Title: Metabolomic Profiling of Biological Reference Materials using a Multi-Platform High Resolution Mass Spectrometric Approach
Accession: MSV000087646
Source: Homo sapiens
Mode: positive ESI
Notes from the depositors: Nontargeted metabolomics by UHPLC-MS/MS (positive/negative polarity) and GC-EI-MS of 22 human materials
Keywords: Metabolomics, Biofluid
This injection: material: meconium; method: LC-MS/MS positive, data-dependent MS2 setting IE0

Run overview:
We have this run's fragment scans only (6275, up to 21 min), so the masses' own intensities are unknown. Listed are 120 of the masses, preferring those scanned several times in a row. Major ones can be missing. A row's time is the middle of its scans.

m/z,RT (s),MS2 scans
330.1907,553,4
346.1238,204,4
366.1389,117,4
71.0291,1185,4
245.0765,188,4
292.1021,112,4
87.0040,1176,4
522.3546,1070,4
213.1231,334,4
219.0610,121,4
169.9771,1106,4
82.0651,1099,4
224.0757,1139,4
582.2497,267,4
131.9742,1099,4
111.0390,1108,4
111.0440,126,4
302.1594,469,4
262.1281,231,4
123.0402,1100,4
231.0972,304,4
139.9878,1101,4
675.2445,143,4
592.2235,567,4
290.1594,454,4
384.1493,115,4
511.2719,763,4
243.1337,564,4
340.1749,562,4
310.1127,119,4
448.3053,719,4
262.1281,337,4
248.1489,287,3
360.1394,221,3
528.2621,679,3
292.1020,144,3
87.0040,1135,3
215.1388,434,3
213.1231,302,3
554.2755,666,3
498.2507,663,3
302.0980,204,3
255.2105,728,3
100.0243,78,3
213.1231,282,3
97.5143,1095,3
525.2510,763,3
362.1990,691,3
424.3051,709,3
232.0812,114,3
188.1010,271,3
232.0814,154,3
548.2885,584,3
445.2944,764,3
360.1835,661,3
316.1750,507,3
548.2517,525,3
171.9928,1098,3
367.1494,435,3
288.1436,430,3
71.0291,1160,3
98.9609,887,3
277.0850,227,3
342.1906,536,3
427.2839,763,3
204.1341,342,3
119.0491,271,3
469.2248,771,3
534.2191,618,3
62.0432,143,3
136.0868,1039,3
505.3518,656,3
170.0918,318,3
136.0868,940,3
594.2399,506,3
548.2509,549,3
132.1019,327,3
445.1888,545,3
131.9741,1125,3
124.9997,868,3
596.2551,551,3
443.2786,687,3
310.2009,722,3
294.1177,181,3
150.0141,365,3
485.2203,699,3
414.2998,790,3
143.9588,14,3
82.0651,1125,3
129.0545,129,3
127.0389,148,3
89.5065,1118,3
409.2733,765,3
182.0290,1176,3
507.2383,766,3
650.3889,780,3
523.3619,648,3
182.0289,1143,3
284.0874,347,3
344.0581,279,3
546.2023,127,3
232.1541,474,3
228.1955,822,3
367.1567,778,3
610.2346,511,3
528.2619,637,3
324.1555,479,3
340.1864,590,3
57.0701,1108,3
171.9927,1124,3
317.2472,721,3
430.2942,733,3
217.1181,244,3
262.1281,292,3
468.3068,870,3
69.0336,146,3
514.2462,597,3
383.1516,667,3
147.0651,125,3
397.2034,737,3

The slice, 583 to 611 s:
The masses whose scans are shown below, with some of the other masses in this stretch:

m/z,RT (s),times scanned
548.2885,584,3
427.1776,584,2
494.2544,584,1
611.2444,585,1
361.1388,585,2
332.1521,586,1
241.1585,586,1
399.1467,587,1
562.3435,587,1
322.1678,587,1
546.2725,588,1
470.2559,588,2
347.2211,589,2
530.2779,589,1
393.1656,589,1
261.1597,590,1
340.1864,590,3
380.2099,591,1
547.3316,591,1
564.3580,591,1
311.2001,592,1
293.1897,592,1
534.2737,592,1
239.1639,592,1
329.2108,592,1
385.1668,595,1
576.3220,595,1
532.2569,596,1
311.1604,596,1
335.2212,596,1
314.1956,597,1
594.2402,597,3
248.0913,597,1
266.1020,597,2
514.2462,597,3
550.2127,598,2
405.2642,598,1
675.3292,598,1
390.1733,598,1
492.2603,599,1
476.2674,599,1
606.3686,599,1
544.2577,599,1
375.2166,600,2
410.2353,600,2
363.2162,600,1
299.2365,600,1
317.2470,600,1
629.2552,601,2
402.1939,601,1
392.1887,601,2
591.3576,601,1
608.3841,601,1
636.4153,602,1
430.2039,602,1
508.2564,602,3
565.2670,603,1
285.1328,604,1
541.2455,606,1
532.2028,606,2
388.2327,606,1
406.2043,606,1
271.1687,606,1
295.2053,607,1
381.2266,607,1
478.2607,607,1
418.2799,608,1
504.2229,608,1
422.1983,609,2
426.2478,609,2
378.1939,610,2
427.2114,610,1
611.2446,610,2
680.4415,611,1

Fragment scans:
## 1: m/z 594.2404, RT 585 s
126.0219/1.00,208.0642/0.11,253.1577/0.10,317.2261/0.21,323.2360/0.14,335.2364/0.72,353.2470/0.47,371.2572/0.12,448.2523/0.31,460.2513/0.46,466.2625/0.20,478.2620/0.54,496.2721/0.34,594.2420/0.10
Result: Likely formula C26H43NO10S2 ([M+H]+, ion C26H44NO10S2+). (p = 0.78). Likely class: Steroids and steroid derivatives.
Peak formulas, by exact mass: 126.0219 C2H8NO3S+; 208.0642 C7H14NO4S+; 253.1577 C18H21O+; 317.2261 C24H29+; 323.2360 C23H31O+; 335.2364 C24H31O+; 353.2470 C24H33O2+; 371.2572 C24H35O3+; 496.2721 C26H42NO6S+ (H2O4S lost); 594.2420 C26H44NO10S2+ precursor

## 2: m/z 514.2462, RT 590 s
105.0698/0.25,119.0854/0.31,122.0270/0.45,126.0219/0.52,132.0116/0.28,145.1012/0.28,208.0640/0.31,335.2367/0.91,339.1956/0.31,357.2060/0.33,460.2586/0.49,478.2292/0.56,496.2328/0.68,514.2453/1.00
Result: Small ions: 145.1012 C11H13+, 119.0854 C9H11+, 105.0698 C8H9+.

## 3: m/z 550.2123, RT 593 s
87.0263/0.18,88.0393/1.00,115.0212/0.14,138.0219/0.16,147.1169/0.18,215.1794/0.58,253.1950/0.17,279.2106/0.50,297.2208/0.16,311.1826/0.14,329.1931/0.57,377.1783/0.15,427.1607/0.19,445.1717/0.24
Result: Small ions: 147.1169 C11H15+, 88.0393 C3H6NO2+.

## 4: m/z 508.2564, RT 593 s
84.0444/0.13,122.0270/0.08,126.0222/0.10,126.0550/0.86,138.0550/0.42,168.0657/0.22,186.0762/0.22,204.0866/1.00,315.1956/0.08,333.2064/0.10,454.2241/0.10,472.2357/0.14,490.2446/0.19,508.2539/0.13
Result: Ion formula probably C26H38NO9+. (p = 0.59).
Peak formulas, by exact mass: 84.0444 C4H6NO+; 126.0550 C6H8NO2+; 138.0550 C7H8NO2+; 168.0657 C8H10NO3+; 186.0762 C8H12NO4+; 204.0866 C8H14NO5+; 315.1956 C20H27O3+ (C6H11NO6 lost); 333.2064 C20H29O4+ (C6H9NO5 lost); 454.2241 C26H32NO6+ (3 H2O lost); 490.2446 C26H36NO8+ (H2O lost); 508.2539 C26H38NO9+ precursor
Structure candidates for C26H37NO9 [M+H]+, most likely first: 0.20 CC(=O)NC1C(OC2C(O)C(O)C3(C)CCC4c5ccc(O)cc5CCC4C23)OC(CO)C(O)C1O; 0.04 CC(=O)NC1C(OC2C(O)C(O)C3C4CCc5cc(O)ccc5C4CCC23C)OC(CO)C(O)C1O (in silico); 0.03 CC(=O)NC1C(OC2C(O)C3C4CCc5cc(O)ccc5C4CCC3(C)C2O)OC(CO)C(O)C1O (in silico); 0.73 none of these

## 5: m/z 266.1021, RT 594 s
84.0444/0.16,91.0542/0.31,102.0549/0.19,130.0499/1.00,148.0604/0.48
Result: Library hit: N-Phenylacetylglutamic acid; C13H15NO5; [M+H]+; O=C(O)CCC(NC(=O)Cc1ccccc1)C(=O)O. Compound class: Carboxylic acids and derivatives.
Peak formulas, by exact mass: 84.0444 C4H6NO+ (C9H10O4 lost); 91.0542 C7H7+ benzyl/tropylium; 102.0549 C4H8NO2+ (C9H8O3 lost); 130.0499 C5H8NO3+ (C8H8O2 lost); 148.0604 C5H10NO4+ (piece *NC(CCC(=O)O)C(=O)O)

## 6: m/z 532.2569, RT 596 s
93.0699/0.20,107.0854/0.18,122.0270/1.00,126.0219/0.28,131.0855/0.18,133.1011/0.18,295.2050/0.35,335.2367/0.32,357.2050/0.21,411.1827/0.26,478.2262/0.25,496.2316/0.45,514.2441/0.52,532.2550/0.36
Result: Ion formula probably C25H42NO9S+. (p = 0.70).
Peak formulas, by exact mass: 93.0699 C7H9+; 107.0854 C8H11+; 122.0270 C3H8NO2S+; 126.0219 C2H8NO3S+; 131.0855 C10H11+; 133.1011 C10H13+; 335.2367 C24H31O+; 357.2050 C22H29O4+; 411.1827 C21H31O6S+ (C4H11NO3 lost); 478.2262 C25H36NO6S+ (3 H2O lost); 532.2550 C25H42NO9S+ precursor

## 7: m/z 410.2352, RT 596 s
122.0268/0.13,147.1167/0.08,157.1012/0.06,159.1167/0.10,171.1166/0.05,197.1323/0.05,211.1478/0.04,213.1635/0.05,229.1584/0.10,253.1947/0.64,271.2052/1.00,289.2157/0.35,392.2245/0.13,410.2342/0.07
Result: Ion formula C22H36NO4S+; adduct and structure open. (p = 1.00). Likely class: Steroids and steroid derivatives.
Peak formulas, by exact mass: 122.0268 C3H8NO2S+; 147.1167 C11H15+; 157.1012 C12H13+; 159.1167 C12H15+; 171.1166 C13H15+; 197.1323 C15H17+; 211.1478 C16H19+; 213.1635 C16H21+ (C6H15NO4S lost); 229.1584 C16H21O+ (C6H15NO3S lost); 253.1947 C19H25+; 271.2052 C19H27O+ (C3H9NO3S lost); 289.2157 C19H29O2+ (C3H7NO2S lost); 392.2245 C22H34NO3S+ (H2O lost); 410.2342 C22H36NO4S+ precursor

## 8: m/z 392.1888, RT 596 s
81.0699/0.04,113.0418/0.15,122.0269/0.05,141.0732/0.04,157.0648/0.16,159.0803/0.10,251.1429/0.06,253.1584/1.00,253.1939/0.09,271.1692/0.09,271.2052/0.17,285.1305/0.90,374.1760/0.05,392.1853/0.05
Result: Ion formula C21H30NO4S+; adduct and structure open. (p = 0.95). Likely class: Steroids and steroid derivatives.
Peak formulas, by exact mass: 81.0699 C6H9+; 113.0418 C6H9S+; 122.0269 C3H8NO2S+; 141.0732 C8H13S+; 157.0648 C11H9O+; 159.0803 C11H11O+; 251.1429 C18H19O+; 253.1584 C18H21O+ (C3H9NO3S lost); 253.1939 C19H25+ (C2H5NO4S lost); 271.1692 C18H23O2+ (C3H7NO2S lost); 271.2052 C19H27O+ (C2H3NO3S lost); 285.1305 C18H21OS+ (C3H9NO3 lost); 392.1853 C21H30NO4S+ precursor

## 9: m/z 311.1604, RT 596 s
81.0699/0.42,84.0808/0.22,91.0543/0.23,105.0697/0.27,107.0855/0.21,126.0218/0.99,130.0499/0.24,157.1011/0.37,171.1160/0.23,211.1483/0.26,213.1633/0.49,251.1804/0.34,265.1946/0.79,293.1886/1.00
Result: Small ions: 171.1160 C13H15+, 157.1011 C12H13+, 130.0499 C5H8NO3+, 107.0855 C8H11+, 105.0697 C8H9+, 91.0543 C7H7+, 84.0808 C5H10N+, 81.0699 C6H9+.

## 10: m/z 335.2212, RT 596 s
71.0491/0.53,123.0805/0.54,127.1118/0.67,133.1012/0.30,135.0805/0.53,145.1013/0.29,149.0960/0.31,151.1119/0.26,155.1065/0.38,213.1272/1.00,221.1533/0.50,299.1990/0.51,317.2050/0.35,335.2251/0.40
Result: Ion formula C20H31O4+; adduct and structure open. (p = 1.00).
Peak formulas, by exact mass: 71.0491 C4H7O+; 123.0805 C8H11O+; 127.1118 C8H15O+; 133.1012 C10H13+; 135.0805 C9H11O+; 145.1013 C11H13+ (C9H18O4 lost); 149.0960 C10H13O+ (C10H18O3 lost); 151.1119 C10H15O+ (C10H16O3 lost); 155.1065 C9H15O2+ (C11H16O2 lost); 221.1533 C14H21O2+ (C6H10O2 lost); 335.2251 C20H31O4+ precursor

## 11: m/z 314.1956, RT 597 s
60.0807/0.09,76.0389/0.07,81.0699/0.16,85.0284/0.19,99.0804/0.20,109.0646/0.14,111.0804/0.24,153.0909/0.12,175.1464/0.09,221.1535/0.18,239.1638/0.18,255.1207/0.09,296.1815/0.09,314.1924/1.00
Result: CAR 9:2;O, C16H27NO5, [M+H]+; acylcarnitine by its class-specific fragments.
Peak formulas, by exact mass: 60.0807 C3H10N+; 76.0389 C2H6NO2+; 81.0699 C6H9+; 85.0284 C4H5O2+; 99.0804 C6H11O+; 109.0646 C7H9O+; 111.0804 C7H11O+; 153.0909 C9H13O2+ (C7H15NO3 lost); 221.1535 C14H21O2+ (C2H7NO3 lost); 239.1638 C14H23O3+ (C2H5NO2 lost); 314.1924 C16H28NO5+ precursor

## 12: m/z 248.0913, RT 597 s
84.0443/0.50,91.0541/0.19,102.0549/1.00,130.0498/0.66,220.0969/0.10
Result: Elutes with scan 5, and the two masses fit one molecule, C13H15NO5, as [M+H]+ there and [M+H-H2O]+ here. [M+H-H2O]+ of C13H15NO5; best candidate, uncertain: N-Phenylacetylglutamic acid, O=C(O)CCC(NC(=O)Cc1ccccc1)C(=O)O. (p = 0.52). Likely class: Carboxylic acids and derivatives.
Peak formulas, by exact mass: 84.0443 C4H6NO+ (C9H8O3 lost); 91.0541 C7H7+ (C6H7NO4 lost); 102.0549 C4H8NO2+ (C9H6O2 lost); 130.0498 C5H8NO3+ (C8H6O lost); 220.0969 C12H14NO3+ (CO lost)
Structure candidates for C13H15NO5 [M+H-H2O]+, most likely first: 0.52 N-Phenylacetylglutamic acid, O=C(O)CCC(NC(=O)Cc1ccccc1)C(=O)O; 0.03 2-(2-Phenylacetoxy)propionylglycine, CCC(=O)NC(OC(=O)Cc1ccccc1)C(=O)O; 0.45 none of these

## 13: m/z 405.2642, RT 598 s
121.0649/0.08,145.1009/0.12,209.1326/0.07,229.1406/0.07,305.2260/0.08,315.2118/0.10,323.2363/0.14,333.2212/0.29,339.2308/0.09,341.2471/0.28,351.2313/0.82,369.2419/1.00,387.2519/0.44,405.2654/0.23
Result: Likely formula C24H36O5 ([M+H]+, ion C24H37O5+). (p = 0.84).
Peak formulas, by exact mass: 121.0649 C8H9O+; 145.1009 C11H13+; 209.1326 C16H17+; 305.2260 C23H29+; 315.2118 C24H27+; 323.2363 C23H31O+; 333.2212 C24H29O+; 339.2308 C23H31O2+; 341.2471 C23H33O2+ (CH2O2 + H2O lost); 351.2313 C24H31O2+ (3 H2O lost); 369.2419 C24H33O3+ (2 H2O lost); 387.2519 C24H35O4+ (H2O lost); 405.2654 C24H37O5+ precursor
Structure candidates for C24H36O5 [M+H]+, most likely first: 0.15 12alpha-hydroxy-3,7-diketocholanic acid, CC(CCC(=O)O)C1CCC2C3C(=O)CC4CC(=O)CCC4(C)C3CC(O)C12C; 0.09 3alpha,12alpha-Dihydroxy-6-oxo-5beta-chol-7-en-24-oic Acid, CC(CCC(=O)O)C1CCC2C3=CC(=O)C4CC(O)CCC4(C)C3CC(O)C21C; 0.04 6,7-diketolithocholic acid, CC(CCC(=O)O)C1CCC2C3C(=O)C(=O)C4CC(O)CCC4(C)C3CCC12C; 0.04 3alpha-Hydroxy-1,7-dioxo-5beta-cholan-24-oic Acid, CC(CCC(=O)O)C1CCC2C3C(=O)CC4CC(O)CC(=O)C4(C)C3CCC12C; 0.03 2beta,3beta-Dihydroxy-6-oxo-5alpha-chol-7-en-24-oic acid, CC(CCC(=O)O)C1CCC2C3=CC(=O)C4CC(O)C(O)CC4(C)C3CCC21C; 0.65 none of these

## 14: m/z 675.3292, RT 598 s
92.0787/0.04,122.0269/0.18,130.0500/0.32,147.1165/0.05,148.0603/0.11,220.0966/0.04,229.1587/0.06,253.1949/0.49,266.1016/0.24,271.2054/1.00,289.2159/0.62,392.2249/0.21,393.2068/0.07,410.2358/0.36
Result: Small ions: 148.0603 C5H10NO4+, 147.1165 C11H15+, 130.0500 C5H8NO3+.

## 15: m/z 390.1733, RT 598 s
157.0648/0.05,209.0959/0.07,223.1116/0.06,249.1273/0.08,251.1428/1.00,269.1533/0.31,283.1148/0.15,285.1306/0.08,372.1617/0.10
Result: Ion formula C21H28NO4S+; adduct and structure open. (p = 0.97).
Peak formulas, by exact mass: 157.0648 C11H9O+; 209.0959 C15H13O+ (C6H15NO3S lost); 223.1116 C16H15O+ (C5H13NO3S lost); 249.1273 C18H17O+; 251.1428 C18H19O+ (C3H9NO3S lost); 269.1533 C18H21O2+ (C3H7NO2S lost); 283.1148 C18H19OS+ (C3H9NO3 lost); 285.1306 C18H21OS+ (C3H7NO3 lost); 372.1617 C21H26NO3S+ (H2O lost)

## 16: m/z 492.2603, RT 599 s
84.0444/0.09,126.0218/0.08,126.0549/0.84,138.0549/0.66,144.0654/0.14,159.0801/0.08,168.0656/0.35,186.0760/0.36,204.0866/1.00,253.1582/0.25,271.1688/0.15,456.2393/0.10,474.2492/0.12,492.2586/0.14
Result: Ion formula probably C26H38NO8+. (p = 0.55).
Peak formulas, by exact mass: 84.0444 C4H6NO+; 126.0549 C6H8NO2+; 138.0549 C7H8NO2+; 144.0654 C6H10NO3+; 159.0801 C11H11O+; 168.0656 C8H10NO3+; 186.0760 C8H12NO4+; 204.0866 C8H14NO5+; 253.1582 C18H21O+; 271.1688 C18H23O2+; 456.2393 C26H34NO6+ (2 H2O lost); 474.2492 C26H36NO7+ (H2O lost); 492.2586 C26H38NO8+ precursor

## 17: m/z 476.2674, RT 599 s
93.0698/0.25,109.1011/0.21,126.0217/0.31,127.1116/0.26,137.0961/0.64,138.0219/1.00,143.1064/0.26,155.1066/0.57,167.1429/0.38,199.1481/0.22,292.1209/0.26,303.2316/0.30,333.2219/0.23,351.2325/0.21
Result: Small ions: 167.1429 C11H19O+, 155.1066 C9H15O2+, 143.1064 C8H15O2+, 137.0961 C9H13O+, 127.1116 C8H15O+, 109.1011 C8H13+, 93.0698 C7H9+.

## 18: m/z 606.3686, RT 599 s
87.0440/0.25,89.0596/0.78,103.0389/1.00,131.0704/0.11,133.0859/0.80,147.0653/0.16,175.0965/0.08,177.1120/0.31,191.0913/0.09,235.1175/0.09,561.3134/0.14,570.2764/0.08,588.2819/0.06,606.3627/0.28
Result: Likely formula C26H52O14 ([M+NH4]+, ion C26H56NO14+). (p = 0.97).
Peak formulas, by exact mass: 87.0440 C4H7O2+; 89.0596 C4H9O2+; 103.0389 C4H7O3+; 131.0704 C6H11O3+; 133.0859 C6H13O3+; 147.0653 C6H11O4+; 175.0965 C8H15O4+; 177.1120 C8H17O4+; 191.0913 C8H15O5+; 235.1175 C10H19O6+; 561.3134 C24H49O14+ (C2H7N lost); 606.3627 C26H56NO14+ precursor
Structure candidates for C26H52O14 [M+NH4]+, most likely first: 0.11 CCOC(=O)COCCOCCOCCOCCOCCOCCOCCOCCOCCOCCOCCO (in silico); 0.06 COC(=O)CCOCCOCCOCCOCCOCCOCCOCCOCCOCCOCCOCCO; 0.83 none of these

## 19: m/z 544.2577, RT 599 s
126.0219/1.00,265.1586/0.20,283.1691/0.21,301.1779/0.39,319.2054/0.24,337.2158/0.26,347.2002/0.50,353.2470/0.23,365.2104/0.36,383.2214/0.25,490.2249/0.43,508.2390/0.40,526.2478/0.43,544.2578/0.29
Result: Ion formula probably C26H42NO9S+. (p = 0.86). Likely class: Steroids and steroid derivatives.
Peak formulas, by exact mass: 126.0219 C2H8NO3S+; 265.1586 C19H21O+; 283.1691 C19H23O2+; 319.2054 C23H27O+; 337.2158 C23H29O2+; 347.2002 C24H27O2+; 353.2470 C24H33O2+; 365.2104 C24H29O3+; 383.2214 C24H31O4+; 490.2249 C26H36NO6S+ (3 H2O lost); 526.2478 C26H40NO8S+ (H2O lost); 544.2578 C26H42NO9S+ precursor

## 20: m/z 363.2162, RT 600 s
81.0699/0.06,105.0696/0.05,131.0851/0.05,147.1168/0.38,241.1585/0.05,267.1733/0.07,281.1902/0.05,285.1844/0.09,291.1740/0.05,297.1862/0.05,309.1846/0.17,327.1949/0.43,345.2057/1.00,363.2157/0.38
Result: Likely formula C21H30O5 ([M+H]+, ion C21H31O5+). (p = 0.94).
Peak formulas, by exact mass: 81.0699 C6H9+; 105.0696 C8H9+; 131.0851 C10H11+; 147.1168 C11H15+; 241.1585 C17H21O+ (C4H10O4 lost); 267.1733 C19H23O+; 281.1902 C20H25O+; 285.1844 C19H25O2+ (C2H6O3 lost); 291.1740 C21H23O+; 309.1846 C21H25O2+ (3 H2O lost); 327.1949 C21H27O3+ (2 H2O lost); 345.2057 C21H29O4+ (H2O lost); 363.2157 C21H31O5+ precursor
Structure candidates for C21H30O5 [M+H]+, most likely first: 0.28 17,21-dihydroxy-5beta-pregnane-3,11,20-trione, CC12CCC(=O)CC1CCC1C2C(=O)CC2(C)C1CCC2(O)C(=O)CO; 0.04 CC1CC(=O)C=C2CCC3C(C(O)CC4(C)C3CCC4(O)C(=O)CO)C21; 0.68 none of these

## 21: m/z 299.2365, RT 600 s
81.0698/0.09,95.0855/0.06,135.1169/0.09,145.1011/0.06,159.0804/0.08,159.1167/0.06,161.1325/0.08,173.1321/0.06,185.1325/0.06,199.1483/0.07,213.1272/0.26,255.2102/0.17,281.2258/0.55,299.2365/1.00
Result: Ion formula C21H31O+; adduct and structure open. (p = 1.00). Likely class: Steroids and steroid derivatives.
Peak formulas, by exact mass: 81.0698 C6H9+; 95.0855 C7H11+; 135.1169 C10H15+ (C11H16O lost); 145.1011 C11H13+ (C10H18O lost); 159.0804 C11H11O+ (C10H20 lost); 159.1167 C12H15+ (C9H16O lost); 161.1325 C12H17+ (C9H14O lost); 173.1321 C13H17+ (C8H14O lost); 185.1325 C14H17+ (C7H14O lost); 199.1483 C15H19+ (C6H12O lost); 213.1272 C15H17O+ (C6H14 lost); 255.2102 C19H27+ (C2H4O lost); 281.2258 C21H29+ (H2O lost); 299.2365 C21H31O+ precursor

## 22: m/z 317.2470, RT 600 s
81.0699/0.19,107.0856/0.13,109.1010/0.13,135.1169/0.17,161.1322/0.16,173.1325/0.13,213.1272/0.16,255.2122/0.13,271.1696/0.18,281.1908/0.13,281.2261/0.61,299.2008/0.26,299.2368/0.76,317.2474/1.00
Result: [M+H]+ of C21H32O2; a weak lead is pregnenolone, CC(=O)C1CCC2C3CC=C4CC(O)CCC4(C)C3CCC12C or something close to it. (p = 0.62). Likely class: Steroids and steroid derivatives.
Peak formulas, by exact mass: 81.0699 C6H9+; 107.0856 C8H11+; 109.1010 C8H13+; 135.1169 C10H15+ (C11H18O2 lost); 161.1322 C12H17+ (C9H16O2 lost); 173.1325 C13H17+ (C8H16O2 lost); 281.2261 C21H29+ (2 H2O lost); 299.2368 C21H31O+ (H2O lost); 317.2474 C21H33O2+ precursor
Structure candidates for C21H32O2 [M+H]+, most likely first: 0.24 pregnenolone, CC(=O)C1CCC2C3CC=C4CC(O)CCC4(C)C3CCC12C; 0.05 CC(=O)C1CCC2C3CC=C4CCCC(O)C4(C)C3CCC12C; 0.71 none of these

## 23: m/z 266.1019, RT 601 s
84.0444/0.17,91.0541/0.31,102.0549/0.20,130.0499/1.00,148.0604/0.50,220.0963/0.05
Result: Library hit: N-Phenylacetylglutamic acid; C13H15NO5; [M+H]+; O=C(O)CCC(NC(=O)Cc1ccccc1)C(=O)O.
Peak formulas, by exact mass: 84.0444 C4H6NO+ (C9H10O4 lost); 91.0541 C7H7+ benzyl/tropylium; 102.0549 C4H8NO2+ (C9H8O3 lost); 130.0499 C5H8NO3+ (C8H8O2 lost); 148.0604 C5H10NO4+ (piece *NC(CCC(=O)O)C(=O)O); 220.0963 C12H14NO3+ (CH2O2 lost)

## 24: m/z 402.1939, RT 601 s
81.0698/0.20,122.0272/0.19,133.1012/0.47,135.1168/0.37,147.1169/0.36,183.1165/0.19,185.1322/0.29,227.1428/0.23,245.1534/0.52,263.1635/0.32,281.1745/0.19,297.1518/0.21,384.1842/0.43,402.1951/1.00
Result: Ion formula C19H32NO6S+; adduct and structure open. (p = 0.99).
Peak formulas, by exact mass: 81.0698 C6H9+; 122.0272 C3H8NO2S+; 133.1012 C10H13+; 135.1168 C10H15+; 147.1169 C11H15+; 183.1165 C14H15+; 185.1322 C14H17+; 227.1428 C16H19O+; 245.1534 C16H21O2+; 263.1635 C16H23O3+ (C3H9NO3S lost); 281.1745 C16H25O4+ (C3H7NO2S lost); 297.1518 C16H25O3S+ (C3H7NO3 lost); 384.1842 C19H30NO5S+ (H2O lost); 402.1951 C19H32NO6S+ precursor

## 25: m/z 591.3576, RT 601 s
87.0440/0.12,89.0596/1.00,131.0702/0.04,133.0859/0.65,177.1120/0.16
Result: Putatively HO-PEG13-OH (C26H54O14, [M+H]+): OCCOCCOCCOCCOCCOCCOCCOCCOCCOCCOCCOCCOCCO Stereochemistry is not determined.
Peak formulas, by exact mass: 87.0440 C4H7O2+; 89.0596 C4H9O2+ (piece *CCOCCO); 131.0702 C6H11O3+; 133.0859 C6H13O3+ (piece *CCOCCOCCO); 177.1120 C8H17O4+ (piece *CCOCCOCCOCCO)

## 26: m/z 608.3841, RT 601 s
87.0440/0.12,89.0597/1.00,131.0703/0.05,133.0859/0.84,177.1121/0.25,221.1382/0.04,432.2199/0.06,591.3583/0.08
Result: Comes out with scan 25, and together they fit one molecule, C26H54O14, as [M+H]+ there and [M+NH4]+ here. Formula C26H54O14, ion [M+NH4]+. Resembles HO-PEG13-OH (OCCOCCOCCOCCOCCOCCOCCOCCOCCOCCOCCOCCOCCO) but not peak for peak; possibly an isomer.
Peak formulas, by exact mass: 87.0440 C4H7O2+; 89.0597 C4H9O2+; 133.0859 C6H13O3+; 177.1121 C8H17O4+; 221.1382 C10H21O5+

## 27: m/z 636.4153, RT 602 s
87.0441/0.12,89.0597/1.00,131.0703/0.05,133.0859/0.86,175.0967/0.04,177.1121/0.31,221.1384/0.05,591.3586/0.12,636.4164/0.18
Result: Likely formula C28H58O14 ([M+NH4]+, ion C28H62NO14+). (p = 0.94).
Peak formulas, by exact mass: 87.0441 C4H7O2+; 89.0597 C4H9O2+; 131.0703 C6H11O3+; 133.0859 C6H13O3+; 175.0967 C8H15O4+; 177.1121 C8H17O4+; 221.1384 C10H21O5+; 591.3586 C26H55O14+ (C2H7N lost); 636.4164 C28H62NO14+ precursor
Structure candidates for C28H58O14 [M+NH4]+, most likely first: 0.19 CCOCCOCCOCCOCCOCCOCCOCCOCCOCCOCCOCCOCCOCCO; 0.13 OCCOCCOCCOCCOCCOCCOCCCCOCCOCCOCCOCCOCCOCCO (in silico); 0.68 none of these

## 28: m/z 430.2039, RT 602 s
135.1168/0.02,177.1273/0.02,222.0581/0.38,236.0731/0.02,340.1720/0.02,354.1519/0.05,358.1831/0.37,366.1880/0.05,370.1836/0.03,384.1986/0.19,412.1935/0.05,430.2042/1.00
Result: Likely formula C24H31NO4S ([M+H]+, ion C24H32NO4S+). (p = 0.83).
Peak formulas, by exact mass: 135.1168 C10H15+; 177.1273 C12H17O+; 222.0581 C11H12NO2S+; 236.0731 C12H14NO2S+ (C12H18O2 lost); 340.1720 C21H26NOS+ (C3H6O3 lost); 354.1519 C21H24NO2S+ (C3H8O2 lost); 358.1831 C21H28NO2S+ (C3H4O2 lost); 366.1880 C23H28NOS+ (CH2O2 + H2O lost); 370.1836 C22H28NO2S+ (C2H4O2 lost); 384.1986 C23H30NO2S+ (CH2O2 lost); 412.1935 C24H30NO3S+ (H2O lost); 430.2042 C24H32NO4S+ precursor

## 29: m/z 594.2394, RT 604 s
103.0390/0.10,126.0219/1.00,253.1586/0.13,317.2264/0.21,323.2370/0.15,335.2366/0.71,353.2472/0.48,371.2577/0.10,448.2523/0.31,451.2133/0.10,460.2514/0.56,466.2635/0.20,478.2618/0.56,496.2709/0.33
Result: Likely formula C26H43NO10S2 ([M+H]+, ion C26H44NO10S2+). (p = 0.77). Likely class: Steroids and steroid derivatives.
Peak formulas, by exact mass: 103.0390 C4H7O3+; 126.0219 C2H8NO3S+; 253.1586 C18H21O+; 317.2264 C24H29+; 323.2370 C23H31O+; 335.2366 C24H31O+; 353.2472 C24H33O2+; 371.2577 C24H35O3+; 451.2133 C24H35O6S+; 496.2709 C26H42NO6S+ (H2O4S lost)

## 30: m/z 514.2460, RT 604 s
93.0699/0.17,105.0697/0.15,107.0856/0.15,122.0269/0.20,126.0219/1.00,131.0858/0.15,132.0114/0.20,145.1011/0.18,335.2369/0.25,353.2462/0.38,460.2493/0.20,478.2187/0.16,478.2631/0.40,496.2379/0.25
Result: Small ions: 145.1011 C11H13+, 131.0858 C10H11+, 107.0856 C8H11+, 105.0697 C8H9+, 93.0699 C7H9+.

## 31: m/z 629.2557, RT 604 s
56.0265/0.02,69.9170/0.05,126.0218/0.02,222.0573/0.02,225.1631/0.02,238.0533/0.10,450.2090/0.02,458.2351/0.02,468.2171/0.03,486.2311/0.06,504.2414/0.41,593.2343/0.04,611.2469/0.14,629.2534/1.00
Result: Ion formula probably C29H45N2O9S2+. This ion alone may not settle the call. (p = 0.70).
Peak formulas, by exact mass: 126.0218 C2H8NO3S+; 222.0573 C11H12NO2S+; 225.1631 C17H21+; 238.0533 C11H12NO3S+; 450.2090 C27H32NO3S+; 458.2351 C26H36NO4S+ (C3H9NO5S lost); 486.2311 C27H36NO5S+; 504.2414 C27H38NO6S+ (C2H7NO3S lost); 593.2343 C29H41N2O7S2+ (2 H2O lost); 611.2469 C29H43N2O8S2+ (H2O lost); 629.2534 C29H45N2O9S2+ precursor

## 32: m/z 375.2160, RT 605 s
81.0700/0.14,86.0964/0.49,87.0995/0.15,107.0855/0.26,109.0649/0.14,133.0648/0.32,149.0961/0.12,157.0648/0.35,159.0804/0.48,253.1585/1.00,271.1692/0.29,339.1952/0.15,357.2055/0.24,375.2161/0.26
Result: Precursor loses H2O to 357.2055, 2 H2O to 339.1952. Small ions: 149.0961 C10H13O+, 109.0649 C7H9O+, 107.0855 C8H11+, 86.0964 C5H12N+, 81.0700 C6H9+.

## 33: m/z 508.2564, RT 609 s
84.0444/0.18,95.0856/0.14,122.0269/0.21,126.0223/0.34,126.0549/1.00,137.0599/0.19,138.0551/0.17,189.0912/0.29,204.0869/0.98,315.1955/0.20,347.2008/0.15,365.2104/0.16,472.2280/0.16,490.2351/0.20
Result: Small ions: 138.0551 C7H8NO2+, 137.0599 C8H9O2+, 126.0549 C6H8NO2+, 95.0856 C7H11+, 84.0444 C4H6NO+.

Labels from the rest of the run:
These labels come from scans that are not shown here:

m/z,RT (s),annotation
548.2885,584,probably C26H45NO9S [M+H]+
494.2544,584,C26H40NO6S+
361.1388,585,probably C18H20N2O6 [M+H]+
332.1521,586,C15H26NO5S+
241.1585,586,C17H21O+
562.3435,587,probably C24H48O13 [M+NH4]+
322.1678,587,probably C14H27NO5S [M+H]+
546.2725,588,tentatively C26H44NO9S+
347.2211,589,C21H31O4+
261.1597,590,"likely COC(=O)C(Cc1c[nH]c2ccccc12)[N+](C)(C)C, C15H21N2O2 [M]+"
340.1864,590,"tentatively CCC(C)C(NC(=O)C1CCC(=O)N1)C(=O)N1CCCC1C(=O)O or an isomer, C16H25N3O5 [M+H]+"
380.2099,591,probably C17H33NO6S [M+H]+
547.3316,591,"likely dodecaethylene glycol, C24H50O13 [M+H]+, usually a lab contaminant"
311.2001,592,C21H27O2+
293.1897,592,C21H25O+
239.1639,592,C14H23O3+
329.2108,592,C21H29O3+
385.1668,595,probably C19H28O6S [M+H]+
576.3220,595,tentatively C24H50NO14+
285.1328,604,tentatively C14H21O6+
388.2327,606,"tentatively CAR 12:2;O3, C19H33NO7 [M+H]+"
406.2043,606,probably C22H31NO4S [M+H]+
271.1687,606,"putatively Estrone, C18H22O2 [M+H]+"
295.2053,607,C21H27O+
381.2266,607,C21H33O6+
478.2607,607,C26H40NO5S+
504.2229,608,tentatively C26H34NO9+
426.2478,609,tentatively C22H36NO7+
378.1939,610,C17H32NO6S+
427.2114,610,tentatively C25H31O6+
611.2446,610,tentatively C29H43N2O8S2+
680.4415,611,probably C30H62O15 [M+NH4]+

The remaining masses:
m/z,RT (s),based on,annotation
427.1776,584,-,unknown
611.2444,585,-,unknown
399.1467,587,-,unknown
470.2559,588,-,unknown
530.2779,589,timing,probably [M+H-H2O]+ of the molecule that gives 548.2885 (C26H45NO9S)
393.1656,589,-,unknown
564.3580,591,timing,"probably [M+NH4]+ of the molecule that gives 547.3316 (likely dodecaethylene glycol), usually a lab contaminant"
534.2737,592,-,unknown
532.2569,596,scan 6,tentatively C25H42NO9S+
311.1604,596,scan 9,unknown
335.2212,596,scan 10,C20H31O4+
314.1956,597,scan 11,"CAR 9:2;O, C16H27NO5 [M+H]+"
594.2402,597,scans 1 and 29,probably C26H43NO10S2 [M+H]+
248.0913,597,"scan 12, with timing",probably [M+H-H2O]+ of the molecule that gives 266.1020 (putatively N-Phenylacetylglutamic acid)
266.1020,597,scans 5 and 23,"putatively N-Phenylacetylglutamic acid, C13H15NO5 [M+H]+"
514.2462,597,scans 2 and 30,unknown
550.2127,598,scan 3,unknown
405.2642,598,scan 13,probably C24H36O5 [M+H]+
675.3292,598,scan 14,unknown
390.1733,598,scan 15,C21H28NO4S+
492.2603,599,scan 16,tentatively C26H38NO8+
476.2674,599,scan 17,unknown
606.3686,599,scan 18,probably C26H52O14 [M+NH4]+
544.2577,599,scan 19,tentatively C26H42NO9S+
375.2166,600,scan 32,unknown
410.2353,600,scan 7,C22H36NO4S+
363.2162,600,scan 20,probably C21H30O5 [M+H]+
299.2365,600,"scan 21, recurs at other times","C21H31O+ (perhaps background, or a peak's tail)"
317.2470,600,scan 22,"tentatively pregnenolone or an isomer, C21H32O2 [M+H]+"
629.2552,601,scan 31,tentatively C29H45N2O9S2+
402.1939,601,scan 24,C19H32NO6S+
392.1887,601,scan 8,C21H30NO4S+
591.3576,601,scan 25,"putatively HO-PEG13-OH, C26H54O14 [M+H]+, usually a lab contaminant"
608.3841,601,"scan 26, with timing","probably [M+NH4]+ of the molecule that gives 591.3576 (putatively HO-PEG13-OH), usually a lab contaminant"
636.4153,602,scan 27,probably C28H58O14 [M+NH4]+
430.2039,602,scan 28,probably C24H31NO4S [M+H]+
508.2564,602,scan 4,tentatively C26H38NO9+
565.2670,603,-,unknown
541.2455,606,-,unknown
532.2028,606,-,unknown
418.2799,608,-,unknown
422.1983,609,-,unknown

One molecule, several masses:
- At 584 s, 2 masses probably come from one molecule, C26H45NO9S: 548.2885 [M+H]+ and 530.2779 [M+H-H2O]+.
- At 591 s, 2 masses probably come from one molecule, likely dodecaethylene glycol (C24H50O13), usually a lab contaminant: 547.3316 [M+H]+ and 564.3580 [M+NH4]+.
- At 597 s, 2 masses probably come from one molecule, putatively N-Phenylacetylglutamic acid (C13H15NO5): 266.1020 [M+H]+ and 248.0913 [M+H-H2O]+.
- At 601 s, 2 masses probably come from one molecule, putatively HO-PEG13-OH (C26H54O14), usually a lab contaminant: 591.3576 [M+H]+ and 608.3841 [M+NH4]+.